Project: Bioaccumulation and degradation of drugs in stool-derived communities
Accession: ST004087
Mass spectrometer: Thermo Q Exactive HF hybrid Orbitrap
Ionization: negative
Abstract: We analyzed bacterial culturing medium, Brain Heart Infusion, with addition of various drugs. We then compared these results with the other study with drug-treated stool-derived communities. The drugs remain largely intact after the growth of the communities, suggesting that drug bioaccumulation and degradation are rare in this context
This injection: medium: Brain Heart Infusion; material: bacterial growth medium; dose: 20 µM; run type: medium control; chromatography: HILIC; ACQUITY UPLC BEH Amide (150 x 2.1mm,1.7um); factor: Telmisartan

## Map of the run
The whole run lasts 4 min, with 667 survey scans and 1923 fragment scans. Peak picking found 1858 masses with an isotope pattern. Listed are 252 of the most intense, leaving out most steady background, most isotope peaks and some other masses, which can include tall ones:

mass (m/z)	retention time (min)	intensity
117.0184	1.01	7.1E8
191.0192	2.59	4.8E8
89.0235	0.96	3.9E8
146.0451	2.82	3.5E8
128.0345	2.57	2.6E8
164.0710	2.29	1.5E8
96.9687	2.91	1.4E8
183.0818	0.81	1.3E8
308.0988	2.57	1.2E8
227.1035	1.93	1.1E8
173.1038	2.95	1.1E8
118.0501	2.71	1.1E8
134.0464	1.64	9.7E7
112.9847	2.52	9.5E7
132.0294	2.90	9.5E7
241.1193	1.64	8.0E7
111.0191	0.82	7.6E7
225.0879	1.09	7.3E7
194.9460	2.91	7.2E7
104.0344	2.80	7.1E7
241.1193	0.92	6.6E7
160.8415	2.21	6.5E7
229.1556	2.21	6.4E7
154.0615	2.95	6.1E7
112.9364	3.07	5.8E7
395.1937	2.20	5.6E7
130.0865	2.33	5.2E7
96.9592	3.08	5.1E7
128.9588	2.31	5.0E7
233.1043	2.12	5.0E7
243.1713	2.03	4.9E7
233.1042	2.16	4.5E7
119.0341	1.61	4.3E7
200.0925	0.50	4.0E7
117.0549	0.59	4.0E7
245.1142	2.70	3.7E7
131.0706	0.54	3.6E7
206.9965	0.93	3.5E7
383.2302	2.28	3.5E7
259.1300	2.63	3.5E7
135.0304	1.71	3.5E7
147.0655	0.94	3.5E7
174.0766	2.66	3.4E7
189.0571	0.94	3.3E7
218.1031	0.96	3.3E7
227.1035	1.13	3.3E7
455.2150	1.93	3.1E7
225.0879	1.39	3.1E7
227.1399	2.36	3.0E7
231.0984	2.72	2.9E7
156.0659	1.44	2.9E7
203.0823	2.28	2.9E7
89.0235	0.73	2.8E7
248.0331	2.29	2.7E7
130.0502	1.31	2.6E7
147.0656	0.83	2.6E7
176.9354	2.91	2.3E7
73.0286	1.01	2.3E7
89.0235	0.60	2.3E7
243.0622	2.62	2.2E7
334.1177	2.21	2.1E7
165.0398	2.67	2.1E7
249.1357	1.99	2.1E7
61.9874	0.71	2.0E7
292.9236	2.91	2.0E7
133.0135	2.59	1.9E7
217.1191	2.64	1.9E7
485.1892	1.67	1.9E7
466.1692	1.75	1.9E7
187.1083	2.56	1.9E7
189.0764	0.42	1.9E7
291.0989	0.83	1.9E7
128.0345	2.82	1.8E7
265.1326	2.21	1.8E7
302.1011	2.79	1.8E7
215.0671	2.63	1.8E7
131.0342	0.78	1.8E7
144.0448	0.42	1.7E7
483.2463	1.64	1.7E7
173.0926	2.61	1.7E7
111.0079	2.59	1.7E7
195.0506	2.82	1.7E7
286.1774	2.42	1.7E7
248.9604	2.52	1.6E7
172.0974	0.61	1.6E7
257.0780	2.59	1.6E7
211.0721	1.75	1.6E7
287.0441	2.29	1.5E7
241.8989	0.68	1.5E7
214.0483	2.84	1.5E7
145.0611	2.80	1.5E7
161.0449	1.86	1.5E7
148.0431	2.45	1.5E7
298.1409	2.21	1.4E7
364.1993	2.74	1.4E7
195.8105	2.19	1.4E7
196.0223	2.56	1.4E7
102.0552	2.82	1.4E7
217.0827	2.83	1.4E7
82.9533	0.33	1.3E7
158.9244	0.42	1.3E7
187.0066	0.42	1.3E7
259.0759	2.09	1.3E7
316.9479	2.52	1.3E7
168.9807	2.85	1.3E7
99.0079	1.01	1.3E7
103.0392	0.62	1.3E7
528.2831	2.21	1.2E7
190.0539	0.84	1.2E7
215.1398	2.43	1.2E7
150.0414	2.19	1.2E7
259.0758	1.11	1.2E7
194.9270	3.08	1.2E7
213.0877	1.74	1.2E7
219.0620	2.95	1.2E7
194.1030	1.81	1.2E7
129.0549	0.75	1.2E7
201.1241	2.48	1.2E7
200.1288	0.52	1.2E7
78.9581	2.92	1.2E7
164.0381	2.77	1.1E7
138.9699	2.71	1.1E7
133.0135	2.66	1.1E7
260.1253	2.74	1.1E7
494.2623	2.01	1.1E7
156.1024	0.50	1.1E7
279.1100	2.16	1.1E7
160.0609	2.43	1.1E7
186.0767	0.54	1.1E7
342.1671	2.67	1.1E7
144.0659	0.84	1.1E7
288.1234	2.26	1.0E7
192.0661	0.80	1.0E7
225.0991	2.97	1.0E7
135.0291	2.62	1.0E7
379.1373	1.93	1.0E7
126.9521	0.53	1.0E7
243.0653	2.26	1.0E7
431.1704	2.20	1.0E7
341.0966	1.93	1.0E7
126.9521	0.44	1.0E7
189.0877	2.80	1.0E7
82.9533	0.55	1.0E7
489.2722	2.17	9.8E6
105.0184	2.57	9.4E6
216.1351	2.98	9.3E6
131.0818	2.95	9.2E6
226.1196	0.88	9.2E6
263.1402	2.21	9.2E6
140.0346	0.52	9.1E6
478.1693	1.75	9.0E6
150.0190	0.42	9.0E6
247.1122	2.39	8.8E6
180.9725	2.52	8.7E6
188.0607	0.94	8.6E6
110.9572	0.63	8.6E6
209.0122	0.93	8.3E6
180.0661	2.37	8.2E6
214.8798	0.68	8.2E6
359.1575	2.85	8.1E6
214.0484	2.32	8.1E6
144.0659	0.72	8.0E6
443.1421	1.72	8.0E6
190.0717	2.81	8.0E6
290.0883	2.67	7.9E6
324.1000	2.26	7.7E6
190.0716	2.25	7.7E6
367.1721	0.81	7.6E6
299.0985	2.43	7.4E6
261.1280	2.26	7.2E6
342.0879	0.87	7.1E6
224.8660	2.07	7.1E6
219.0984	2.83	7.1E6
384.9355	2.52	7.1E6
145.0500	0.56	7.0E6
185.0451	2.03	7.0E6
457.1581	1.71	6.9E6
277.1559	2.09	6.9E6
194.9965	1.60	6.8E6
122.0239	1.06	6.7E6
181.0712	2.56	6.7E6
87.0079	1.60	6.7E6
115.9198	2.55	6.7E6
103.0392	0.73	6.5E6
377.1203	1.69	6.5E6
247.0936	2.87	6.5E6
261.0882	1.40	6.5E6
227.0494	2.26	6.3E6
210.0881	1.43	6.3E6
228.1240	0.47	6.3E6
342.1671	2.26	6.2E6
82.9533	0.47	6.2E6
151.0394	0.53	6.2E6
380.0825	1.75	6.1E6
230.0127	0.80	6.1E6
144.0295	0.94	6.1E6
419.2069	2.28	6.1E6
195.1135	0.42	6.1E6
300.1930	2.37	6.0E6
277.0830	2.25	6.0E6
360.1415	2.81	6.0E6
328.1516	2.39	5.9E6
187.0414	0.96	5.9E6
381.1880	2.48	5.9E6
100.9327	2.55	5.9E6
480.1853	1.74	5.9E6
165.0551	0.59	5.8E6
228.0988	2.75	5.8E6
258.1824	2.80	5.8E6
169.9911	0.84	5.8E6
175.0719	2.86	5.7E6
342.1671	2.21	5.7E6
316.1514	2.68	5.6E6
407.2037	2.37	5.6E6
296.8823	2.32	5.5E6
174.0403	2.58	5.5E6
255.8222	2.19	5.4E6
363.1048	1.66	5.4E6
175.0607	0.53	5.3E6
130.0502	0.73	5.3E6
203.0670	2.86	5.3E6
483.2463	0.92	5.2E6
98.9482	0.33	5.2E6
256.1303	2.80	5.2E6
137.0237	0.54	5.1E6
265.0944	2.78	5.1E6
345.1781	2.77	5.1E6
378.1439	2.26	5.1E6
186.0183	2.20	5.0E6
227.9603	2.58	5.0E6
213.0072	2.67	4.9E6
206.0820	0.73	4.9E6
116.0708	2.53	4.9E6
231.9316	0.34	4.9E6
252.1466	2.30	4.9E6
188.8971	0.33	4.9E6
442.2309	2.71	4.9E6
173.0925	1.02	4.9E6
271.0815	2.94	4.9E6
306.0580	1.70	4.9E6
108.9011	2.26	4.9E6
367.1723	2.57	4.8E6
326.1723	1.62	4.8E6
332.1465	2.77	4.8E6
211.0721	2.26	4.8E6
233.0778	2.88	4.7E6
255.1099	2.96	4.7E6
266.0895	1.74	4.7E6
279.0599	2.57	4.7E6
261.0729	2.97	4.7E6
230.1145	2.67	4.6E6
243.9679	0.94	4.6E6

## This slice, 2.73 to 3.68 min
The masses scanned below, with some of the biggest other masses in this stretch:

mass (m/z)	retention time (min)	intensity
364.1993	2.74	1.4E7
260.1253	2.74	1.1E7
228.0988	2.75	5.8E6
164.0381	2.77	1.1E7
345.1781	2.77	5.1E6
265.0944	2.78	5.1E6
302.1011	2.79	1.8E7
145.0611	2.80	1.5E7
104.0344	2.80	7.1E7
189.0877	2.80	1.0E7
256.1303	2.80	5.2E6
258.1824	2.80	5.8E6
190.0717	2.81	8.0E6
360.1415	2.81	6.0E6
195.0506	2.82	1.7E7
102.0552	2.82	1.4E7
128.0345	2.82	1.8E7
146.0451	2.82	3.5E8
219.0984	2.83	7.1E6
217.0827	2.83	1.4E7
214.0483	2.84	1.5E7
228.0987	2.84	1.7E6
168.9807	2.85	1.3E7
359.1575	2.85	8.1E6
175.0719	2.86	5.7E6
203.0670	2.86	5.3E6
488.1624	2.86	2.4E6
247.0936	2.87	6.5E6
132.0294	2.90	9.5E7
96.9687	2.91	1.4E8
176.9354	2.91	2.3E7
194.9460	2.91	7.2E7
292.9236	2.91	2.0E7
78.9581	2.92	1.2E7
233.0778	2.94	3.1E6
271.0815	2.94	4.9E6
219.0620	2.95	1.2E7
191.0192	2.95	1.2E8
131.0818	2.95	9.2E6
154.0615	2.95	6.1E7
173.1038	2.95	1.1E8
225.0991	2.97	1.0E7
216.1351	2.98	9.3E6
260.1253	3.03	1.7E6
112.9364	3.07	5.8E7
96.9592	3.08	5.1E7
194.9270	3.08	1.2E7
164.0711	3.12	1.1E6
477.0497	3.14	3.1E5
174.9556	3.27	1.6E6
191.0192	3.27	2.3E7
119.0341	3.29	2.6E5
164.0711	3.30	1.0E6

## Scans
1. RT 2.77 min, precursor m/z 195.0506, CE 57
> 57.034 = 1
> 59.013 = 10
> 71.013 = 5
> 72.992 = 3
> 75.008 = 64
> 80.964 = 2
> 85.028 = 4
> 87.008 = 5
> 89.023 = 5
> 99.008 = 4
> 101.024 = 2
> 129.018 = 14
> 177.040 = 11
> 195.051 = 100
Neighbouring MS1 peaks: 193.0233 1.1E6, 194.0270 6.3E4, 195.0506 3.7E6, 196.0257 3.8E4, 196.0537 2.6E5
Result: Formula C6H12O7, ion [M-H]-. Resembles Gluconic acid (O=C(O)C(O)C(O)C(O)C(O)CO) but not peak for peak; possibly an isomer. Belongs to Organic oxygen compounds / Organooxygen compounds.
Peaks:
  195.051: C6H11O7- precursor
  177.040: C6H9O6- (loss of H2O)
  129.018: C5H5O4-
  99.008: C4H3O3-
  89.023: C3H5O3-
  87.008: C3H3O3-
  85.028: C4H5O2-
  75.008: C2H3O3-
  72.992: C2HO3-
  71.013: C3H3O2-
  59.013: C2H3O2-
  57.034: C3H5O-

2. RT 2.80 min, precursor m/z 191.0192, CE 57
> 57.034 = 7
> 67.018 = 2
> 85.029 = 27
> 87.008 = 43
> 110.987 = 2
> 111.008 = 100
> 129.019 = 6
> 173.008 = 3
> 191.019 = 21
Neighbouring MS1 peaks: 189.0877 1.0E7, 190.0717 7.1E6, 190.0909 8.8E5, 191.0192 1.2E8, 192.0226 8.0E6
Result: C6H8O7, seen as [M-H]-. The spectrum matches Citric acid, O=C(O)CC(O)(CC(=O)O)C(=O)O (MSI level 2). Class: Organic acids and derivatives > Carboxylic acids and derivatives.
Peaks:
  191.019: C6H7O7- precursor
  173.008: C6H5O6- (loss of H2O)
  129.019: C5H5O4- (loss of CH2O3)
  111.008: C5H3O3- (loss of CH4O4)
  87.008: C3H3O3-
  85.029: C4H5O2-
  67.018: C4H3O-
  57.034: C3H5O-

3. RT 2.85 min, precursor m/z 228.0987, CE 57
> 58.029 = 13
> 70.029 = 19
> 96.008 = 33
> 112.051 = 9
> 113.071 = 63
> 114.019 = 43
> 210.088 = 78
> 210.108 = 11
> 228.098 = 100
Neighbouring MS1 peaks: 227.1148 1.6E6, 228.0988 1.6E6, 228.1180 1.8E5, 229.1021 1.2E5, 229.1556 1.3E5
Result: Ion formula C9H14N3O4-; adduct and structure open.
Peaks:
  228.098: C9H14N3O4- precursor
  210.088: C9H12N3O3- (loss of H2O)
  114.019: C4H4NO3-
  113.071: C5H9N2O-
  112.051: C4H6N3O-
  96.008: C4H2NO2-
  70.029: C3H4NO-
  58.029: C2H4NO-

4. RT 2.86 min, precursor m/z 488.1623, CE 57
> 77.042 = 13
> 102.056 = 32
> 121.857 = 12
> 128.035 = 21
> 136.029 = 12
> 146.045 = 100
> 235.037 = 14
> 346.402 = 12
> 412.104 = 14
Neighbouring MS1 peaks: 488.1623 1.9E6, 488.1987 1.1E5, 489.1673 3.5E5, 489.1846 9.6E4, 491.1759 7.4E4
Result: No confident formula. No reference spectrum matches.

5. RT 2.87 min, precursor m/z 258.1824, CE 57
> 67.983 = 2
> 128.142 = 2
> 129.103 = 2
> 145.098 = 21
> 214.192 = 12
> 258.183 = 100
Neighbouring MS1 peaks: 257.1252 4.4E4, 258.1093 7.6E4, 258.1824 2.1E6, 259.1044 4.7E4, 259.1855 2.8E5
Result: C12H24N3O3-; most likely C12H25N3O3 as [M-H]-. No structure assigned. Class: Carboxylic acids and derivatives.
Peaks:
  258.183: C12H24N3O3- precursor
  214.192: C11H24N3O- (loss of CO2)
  145.098: C6H13N2O2-
  129.103: C6H13N2O-
  128.142: C8H18N-
Ranked candidates for C12H25N3O3 [M-H]-:
  isoleucyl-lysine, CCC(C)C(N)C(=O)NC(CCCCN)C(=O)O (0.19)
  leucyllysine, CC(C)CC(N)C(=O)NC(CCCCN)C(=O)O (0.12)
  2-amino-6-(6-aminohexanoylamino)hexanoic acid, NCCCCCC(=O)NCCCCC(N)C(=O)O (0.04)
  none of these (0.65)

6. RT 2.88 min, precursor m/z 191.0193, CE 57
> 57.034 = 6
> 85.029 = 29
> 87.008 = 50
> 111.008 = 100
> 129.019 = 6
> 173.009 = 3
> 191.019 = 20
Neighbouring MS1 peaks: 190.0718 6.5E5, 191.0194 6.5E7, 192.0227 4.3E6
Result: Level 2: Citric acid | C6H8O7 | [M-H]- | O=C(O)CC(O)(CC(=O)O)C(=O)O. Compound class: Organic acids and derivatives > Carboxylic acids and derivatives.
Peaks:
  191.019: C6H7O7- precursor
  173.009: C6H5O6- (loss of H2O)
  129.019: C5H5O4- (loss of CH2O3)
  111.008: C5H3O3- (loss of CH4O4)
  87.008: C3H3O3-
  85.029: C4H5O2-
  57.034: C3H5O-

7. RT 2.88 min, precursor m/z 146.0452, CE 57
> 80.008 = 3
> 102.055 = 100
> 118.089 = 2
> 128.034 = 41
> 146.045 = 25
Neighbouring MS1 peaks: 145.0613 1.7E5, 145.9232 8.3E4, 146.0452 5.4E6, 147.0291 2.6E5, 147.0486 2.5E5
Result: Ion formula C5H8NO4-; adduct and structure open. Class: Carboxylic acids and derivatives. May be an in-source fragment.
Peaks:
  146.045: C5H8NO4- precursor
  128.034: C5H6NO3- (loss of H2O)
  102.055: C4H8NO2- (loss of CO2)

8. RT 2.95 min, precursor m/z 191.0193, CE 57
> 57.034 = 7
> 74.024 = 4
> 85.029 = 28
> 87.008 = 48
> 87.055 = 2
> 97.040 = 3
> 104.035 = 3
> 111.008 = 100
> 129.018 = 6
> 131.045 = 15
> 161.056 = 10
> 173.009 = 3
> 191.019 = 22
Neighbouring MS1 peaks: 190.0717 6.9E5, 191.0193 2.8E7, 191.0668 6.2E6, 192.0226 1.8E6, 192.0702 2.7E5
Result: [M-H]-, C6H8O7, O=C(O)CC(O)(CC(=O)O)C(=O)O, Citric acid [level 2]. Class: Organic acids and derivatives > Carboxylic acids and derivatives.
Peaks:
  191.019: C6H7O7- precursor
  173.009: C6H5O6- (loss of H2O)
  129.018: C5H5O4- (loss of CH2O3)
  111.008: C5H3O3- (loss of CH4O4)
  87.008: C3H3O3-
  85.029: C4H5O2-
  57.034: C3H5O-

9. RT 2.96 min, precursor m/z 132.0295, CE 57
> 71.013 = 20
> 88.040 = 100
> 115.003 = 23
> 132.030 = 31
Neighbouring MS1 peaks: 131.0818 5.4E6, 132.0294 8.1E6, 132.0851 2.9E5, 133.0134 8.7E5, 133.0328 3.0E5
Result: Ion formula C4H6NO4-; adduct and structure open. Class: Carboxylic acids and derivatives. May be an in-source fragment.
Peaks:
  132.030: C4H6NO4- precursor
  115.003: C4H3O4- (loss of NH3)
  88.040: C3H6NO2- (loss of CO2)
  71.013: C3H3O2- (loss of CH3NO2)

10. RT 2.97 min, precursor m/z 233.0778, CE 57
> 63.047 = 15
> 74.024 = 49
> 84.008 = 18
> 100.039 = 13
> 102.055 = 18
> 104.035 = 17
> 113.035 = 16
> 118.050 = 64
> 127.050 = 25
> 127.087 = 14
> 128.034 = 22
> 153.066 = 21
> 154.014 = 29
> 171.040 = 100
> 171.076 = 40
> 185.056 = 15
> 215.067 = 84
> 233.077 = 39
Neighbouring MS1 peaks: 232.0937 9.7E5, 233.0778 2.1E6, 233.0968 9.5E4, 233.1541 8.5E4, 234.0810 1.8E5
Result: C8H13N2O6-; most likely C8H14N2O6 as [M-H]-. No structure assigned. Class: Carboxylic acids and derivatives.
Peaks:
  233.077: C8H13N2O6- precursor
  215.067: C8H11N2O5- (loss of H2O)
  185.056: C7H9N2O4- (loss of CH4O2)
  171.076: C7H11N2O3- (loss of CH2O3)
  171.040: C6H7N2O4- (loss of C2H6O2)
  154.014: C6H4NO4-
  153.066: C7H9N2O2- (loss of CH4O4)
  128.034: C5H6NO3-
  127.087: C6H11N2O-
  127.050: C5H7N2O2-
  118.050: C4H8NO3-
  113.035: C4H5N2O2-
  104.035: C3H6NO3-
  102.055: C4H8NO2-
  100.039: C4H6NO2-
  84.008: C3H2NO2-
  74.024: C2H4NO2-
Ranked candidates for C8H14N2O6 [M-H]-:
  aspartylthreonine, CC(O)C(NC(=O)C(N)CC(=O)O)C(=O)O (0.35)
  H-glu-ser-oh, NC(CCC(=O)O)C(=O)NC(CO)C(=O)O (0.04)
  beta-aspartyl-threonine, CC(O)C(NC(=O)CC(N)C(=O)O)C(=O)O (0.03)
  none of these (0.58)

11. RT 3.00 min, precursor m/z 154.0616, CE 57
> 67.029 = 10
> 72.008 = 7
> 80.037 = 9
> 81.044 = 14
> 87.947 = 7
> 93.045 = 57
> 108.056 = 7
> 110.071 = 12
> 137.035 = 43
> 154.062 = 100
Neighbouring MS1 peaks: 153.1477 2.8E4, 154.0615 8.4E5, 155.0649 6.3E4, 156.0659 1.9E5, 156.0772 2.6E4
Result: histidine, C6H9N3O2, [M-H]-, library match (level 2). SMILES NC(Cc1cnc[nH]1)C(=O)O Stereochemistry is not determined. Class: Organic acids and derivatives > Carboxylic acids and derivatives.
Peaks:
  154.062: C6H8N3O2- precursor
  137.035: C6H5N2O2- (loss of NH3)
  110.071: C5H8N3- (loss of CO2)
  108.056: C5H6N3- (loss of CH2O2)
  93.045: C5H5N2- (loss of CH3NO2)
  81.044: C4H5N2- from *Cc1cnc[nH]1
  72.008: C2H2NO2- (loss of C4H6N2)
  67.029: C3H3N2- (loss of C3H5NO2)

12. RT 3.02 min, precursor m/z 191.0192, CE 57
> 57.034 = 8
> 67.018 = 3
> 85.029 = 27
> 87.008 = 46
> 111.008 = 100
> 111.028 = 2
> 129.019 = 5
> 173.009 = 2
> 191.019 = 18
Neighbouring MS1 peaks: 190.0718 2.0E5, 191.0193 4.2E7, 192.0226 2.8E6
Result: [M-H]-, C6H8O7, O=C(O)CC(O)(CC(=O)O)C(=O)O, Citric acid [level 2] A positional isomer or stereoisomer could give the same spectrum. Class: Organic acids and derivatives > Carboxylic acids and derivatives.
Peaks:
  191.019: C6H7O7- precursor
  173.009: C6H5O6- (loss of H2O)
  129.019: C5H5O4- (loss of CH2O3)
  111.008: C5H3O3- (loss of CH4O4)
  87.008: C3H3O3-
  85.029: C4H5O2-
  67.018: C4H3O-
  57.034: C3H5O-

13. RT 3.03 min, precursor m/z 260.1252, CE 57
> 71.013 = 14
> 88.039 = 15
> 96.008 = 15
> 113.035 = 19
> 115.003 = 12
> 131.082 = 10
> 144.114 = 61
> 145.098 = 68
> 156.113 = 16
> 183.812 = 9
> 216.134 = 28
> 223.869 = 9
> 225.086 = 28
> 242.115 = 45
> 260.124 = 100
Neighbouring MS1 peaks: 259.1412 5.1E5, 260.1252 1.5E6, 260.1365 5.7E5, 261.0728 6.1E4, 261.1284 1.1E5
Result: C10H18N3O5-; most likely C10H19N3O5 as [M-H]-. No structure assigned. Class: Carboxylic acids and derivatives.
Peaks:
  260.124: C10H18N3O5- precursor
  242.115: C10H16N3O4- (loss of H2O)
  225.086: C10H13N2O4- (loss of H2O + NH3)
  216.134: C9H18N3O3- (loss of CO2)
  156.113: C7H14N3O-
  145.098: C6H13N2O2-
  144.114: C6H14N3O-
  131.082: C5H11N2O2-
  115.003: C4H3O4-
  113.035: C4H5N2O2-
  96.008: C4H2NO2-
  88.039: C3H6NO2-
  71.013: C3H3O2-

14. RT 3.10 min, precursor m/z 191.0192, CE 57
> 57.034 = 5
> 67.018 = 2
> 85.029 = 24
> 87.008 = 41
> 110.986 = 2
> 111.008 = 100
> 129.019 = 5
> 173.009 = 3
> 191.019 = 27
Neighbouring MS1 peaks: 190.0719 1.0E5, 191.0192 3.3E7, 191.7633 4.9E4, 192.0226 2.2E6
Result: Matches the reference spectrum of Citric acid. Formula C6H8O7, ion [M-H]-, structure O=C(O)CC(O)(CC(=O)O)C(=O)O. Compound class: Organic acids and derivatives / Carboxylic acids and derivatives.
Peaks:
  191.019: C6H7O7- precursor
  173.009: C6H5O6- (loss of H2O)
  129.019: C5H5O4- (loss of CH2O3)
  111.008: C5H3O3- (loss of CH4O4)
  87.008: C3H3O3-
  85.029: C4H5O2-
  57.034: C3H5O-

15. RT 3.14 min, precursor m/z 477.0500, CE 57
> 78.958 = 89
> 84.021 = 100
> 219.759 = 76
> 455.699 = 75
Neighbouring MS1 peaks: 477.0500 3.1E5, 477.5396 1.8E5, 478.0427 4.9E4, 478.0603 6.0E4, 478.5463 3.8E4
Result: Reads as inorganic or metal-containing ion.

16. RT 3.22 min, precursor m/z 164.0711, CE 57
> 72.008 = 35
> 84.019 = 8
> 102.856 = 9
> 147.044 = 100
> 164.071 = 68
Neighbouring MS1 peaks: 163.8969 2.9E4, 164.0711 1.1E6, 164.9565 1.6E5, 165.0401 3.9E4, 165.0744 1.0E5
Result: C9H10NO2-; most likely C9H11NO2 as [M-H]-. No structure assigned.
Peaks:
  164.071: C9H10NO2- precursor
  147.044: C9H7O2- (loss of NH3)
  72.008: C2H2NO2- (loss of C7H8)
Ranked candidates for C9H11NO2 [M-H]-:
  Phenylalanine, NC(Cc1ccccc1)C(=O)O (0.36)
  none of these (0.64)

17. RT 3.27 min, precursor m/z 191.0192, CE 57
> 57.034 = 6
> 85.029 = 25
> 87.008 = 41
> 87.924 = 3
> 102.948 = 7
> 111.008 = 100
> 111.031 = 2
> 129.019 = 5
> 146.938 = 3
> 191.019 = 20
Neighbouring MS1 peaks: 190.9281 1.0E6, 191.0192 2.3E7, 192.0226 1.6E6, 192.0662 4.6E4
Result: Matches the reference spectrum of Citric acid. Formula C6H8O7, ion [M-H]-, structure O=C(O)C(O)(CC(=O)O)CC(=O)O. Belongs to Organic acids and derivatives / Carboxylic acids and derivatives.
Peaks:
  191.019: C6H7O7- precursor
  129.019: C5H5O4- (loss of CH2O3)
  111.008: C5H3O3- (loss of CH4O4)
  87.008: C3H3O3-
  85.029: C4H5O2-
  57.034: C3H5O-

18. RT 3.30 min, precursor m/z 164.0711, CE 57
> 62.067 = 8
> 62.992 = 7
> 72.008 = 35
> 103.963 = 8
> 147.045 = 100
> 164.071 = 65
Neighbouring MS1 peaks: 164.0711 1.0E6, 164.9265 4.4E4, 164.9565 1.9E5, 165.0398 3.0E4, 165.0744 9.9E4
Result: C9H10NO2-; most likely C9H11NO2 as [M-H]-. No structure assigned.
Peaks:
  164.071: C9H10NO2- precursor
  147.045: C9H7O2- (loss of NH3)
  72.008: C2H2NO2- (loss of C7H8)

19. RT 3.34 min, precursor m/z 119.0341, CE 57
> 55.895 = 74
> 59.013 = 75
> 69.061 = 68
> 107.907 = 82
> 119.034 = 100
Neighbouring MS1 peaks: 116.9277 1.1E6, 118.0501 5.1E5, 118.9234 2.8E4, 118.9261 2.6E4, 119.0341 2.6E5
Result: Best ion formula, uncertain: C4H7O4-.

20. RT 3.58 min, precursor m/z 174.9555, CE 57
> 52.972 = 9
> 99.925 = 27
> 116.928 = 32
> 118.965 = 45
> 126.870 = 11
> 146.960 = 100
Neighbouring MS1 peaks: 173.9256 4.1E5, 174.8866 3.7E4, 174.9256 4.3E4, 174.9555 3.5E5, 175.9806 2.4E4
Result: Reads as inorganic or metal-containing ion.

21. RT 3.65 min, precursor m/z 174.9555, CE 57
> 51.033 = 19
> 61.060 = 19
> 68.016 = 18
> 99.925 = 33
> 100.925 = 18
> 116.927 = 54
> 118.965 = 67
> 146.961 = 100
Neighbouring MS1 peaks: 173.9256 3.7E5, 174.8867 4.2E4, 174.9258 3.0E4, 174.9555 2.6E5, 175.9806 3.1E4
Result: Reads as inorganic or metal-containing ion.

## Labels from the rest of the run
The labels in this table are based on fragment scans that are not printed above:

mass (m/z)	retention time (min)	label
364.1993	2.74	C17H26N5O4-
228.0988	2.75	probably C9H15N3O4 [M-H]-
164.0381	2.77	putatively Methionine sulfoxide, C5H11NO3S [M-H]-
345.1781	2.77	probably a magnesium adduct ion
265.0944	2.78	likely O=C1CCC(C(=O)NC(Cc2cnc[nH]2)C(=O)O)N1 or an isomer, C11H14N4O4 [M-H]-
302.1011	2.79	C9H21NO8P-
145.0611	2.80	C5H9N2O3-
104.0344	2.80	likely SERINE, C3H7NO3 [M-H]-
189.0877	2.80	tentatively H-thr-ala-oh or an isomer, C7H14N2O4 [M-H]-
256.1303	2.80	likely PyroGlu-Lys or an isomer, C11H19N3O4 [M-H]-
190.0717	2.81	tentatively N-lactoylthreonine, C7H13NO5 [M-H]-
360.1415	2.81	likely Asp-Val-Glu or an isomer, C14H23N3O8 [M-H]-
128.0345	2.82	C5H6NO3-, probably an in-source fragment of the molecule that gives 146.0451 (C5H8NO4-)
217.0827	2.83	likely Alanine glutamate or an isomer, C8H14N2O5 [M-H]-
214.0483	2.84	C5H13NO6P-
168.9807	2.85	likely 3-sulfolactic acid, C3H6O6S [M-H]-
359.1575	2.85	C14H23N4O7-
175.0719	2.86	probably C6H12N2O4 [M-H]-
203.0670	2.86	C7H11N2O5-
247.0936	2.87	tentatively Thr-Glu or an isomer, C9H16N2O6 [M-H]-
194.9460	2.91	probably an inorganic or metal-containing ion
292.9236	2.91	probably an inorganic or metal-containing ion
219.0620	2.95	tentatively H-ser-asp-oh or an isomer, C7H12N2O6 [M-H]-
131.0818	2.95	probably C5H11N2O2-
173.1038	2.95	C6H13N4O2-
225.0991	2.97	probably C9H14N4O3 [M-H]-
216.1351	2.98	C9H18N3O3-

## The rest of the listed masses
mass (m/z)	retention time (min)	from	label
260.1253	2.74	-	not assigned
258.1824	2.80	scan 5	probably C12H25N3O3 [M-H]-
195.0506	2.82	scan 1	tentatively Gluconic acid or an isomer, C6H12O7 [M-H]-
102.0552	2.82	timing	probably an in-source fragment of the molecule that gives 146.0451 (C5H8NO4-)
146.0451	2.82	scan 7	C5H8NO4-
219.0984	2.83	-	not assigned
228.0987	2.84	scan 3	C9H14N3O4-
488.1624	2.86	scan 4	not assigned
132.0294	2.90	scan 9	C4H6NO4-
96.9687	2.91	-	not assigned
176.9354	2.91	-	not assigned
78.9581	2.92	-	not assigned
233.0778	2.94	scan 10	probably C8H14N2O6 [M-H]-
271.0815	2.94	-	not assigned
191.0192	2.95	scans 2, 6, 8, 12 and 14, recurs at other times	putatively Citric acid, C6H8O7 [M-H]- (perhaps background, or a peak's tail)
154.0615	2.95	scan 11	putatively histidine, C6H9N3O2 [M-H]-
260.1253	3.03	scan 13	probably C10H19N3O5 [M-H]-
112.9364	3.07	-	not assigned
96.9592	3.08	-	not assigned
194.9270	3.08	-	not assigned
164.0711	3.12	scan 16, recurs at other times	probably C9H11NO2 [M-H]- (perhaps background, or a peak's tail)
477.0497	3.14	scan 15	probably an inorganic or metal-containing ion
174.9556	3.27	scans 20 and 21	probably an inorganic or metal-containing ion
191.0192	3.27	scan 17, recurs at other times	putatively Citric acid, C6H8O7 [M-H]- (perhaps background, or a peak's tail)
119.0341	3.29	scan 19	tentatively C4H7O4-
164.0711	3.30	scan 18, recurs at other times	probably C9H11NO2 [M-H]- (perhaps background, or a peak's tail)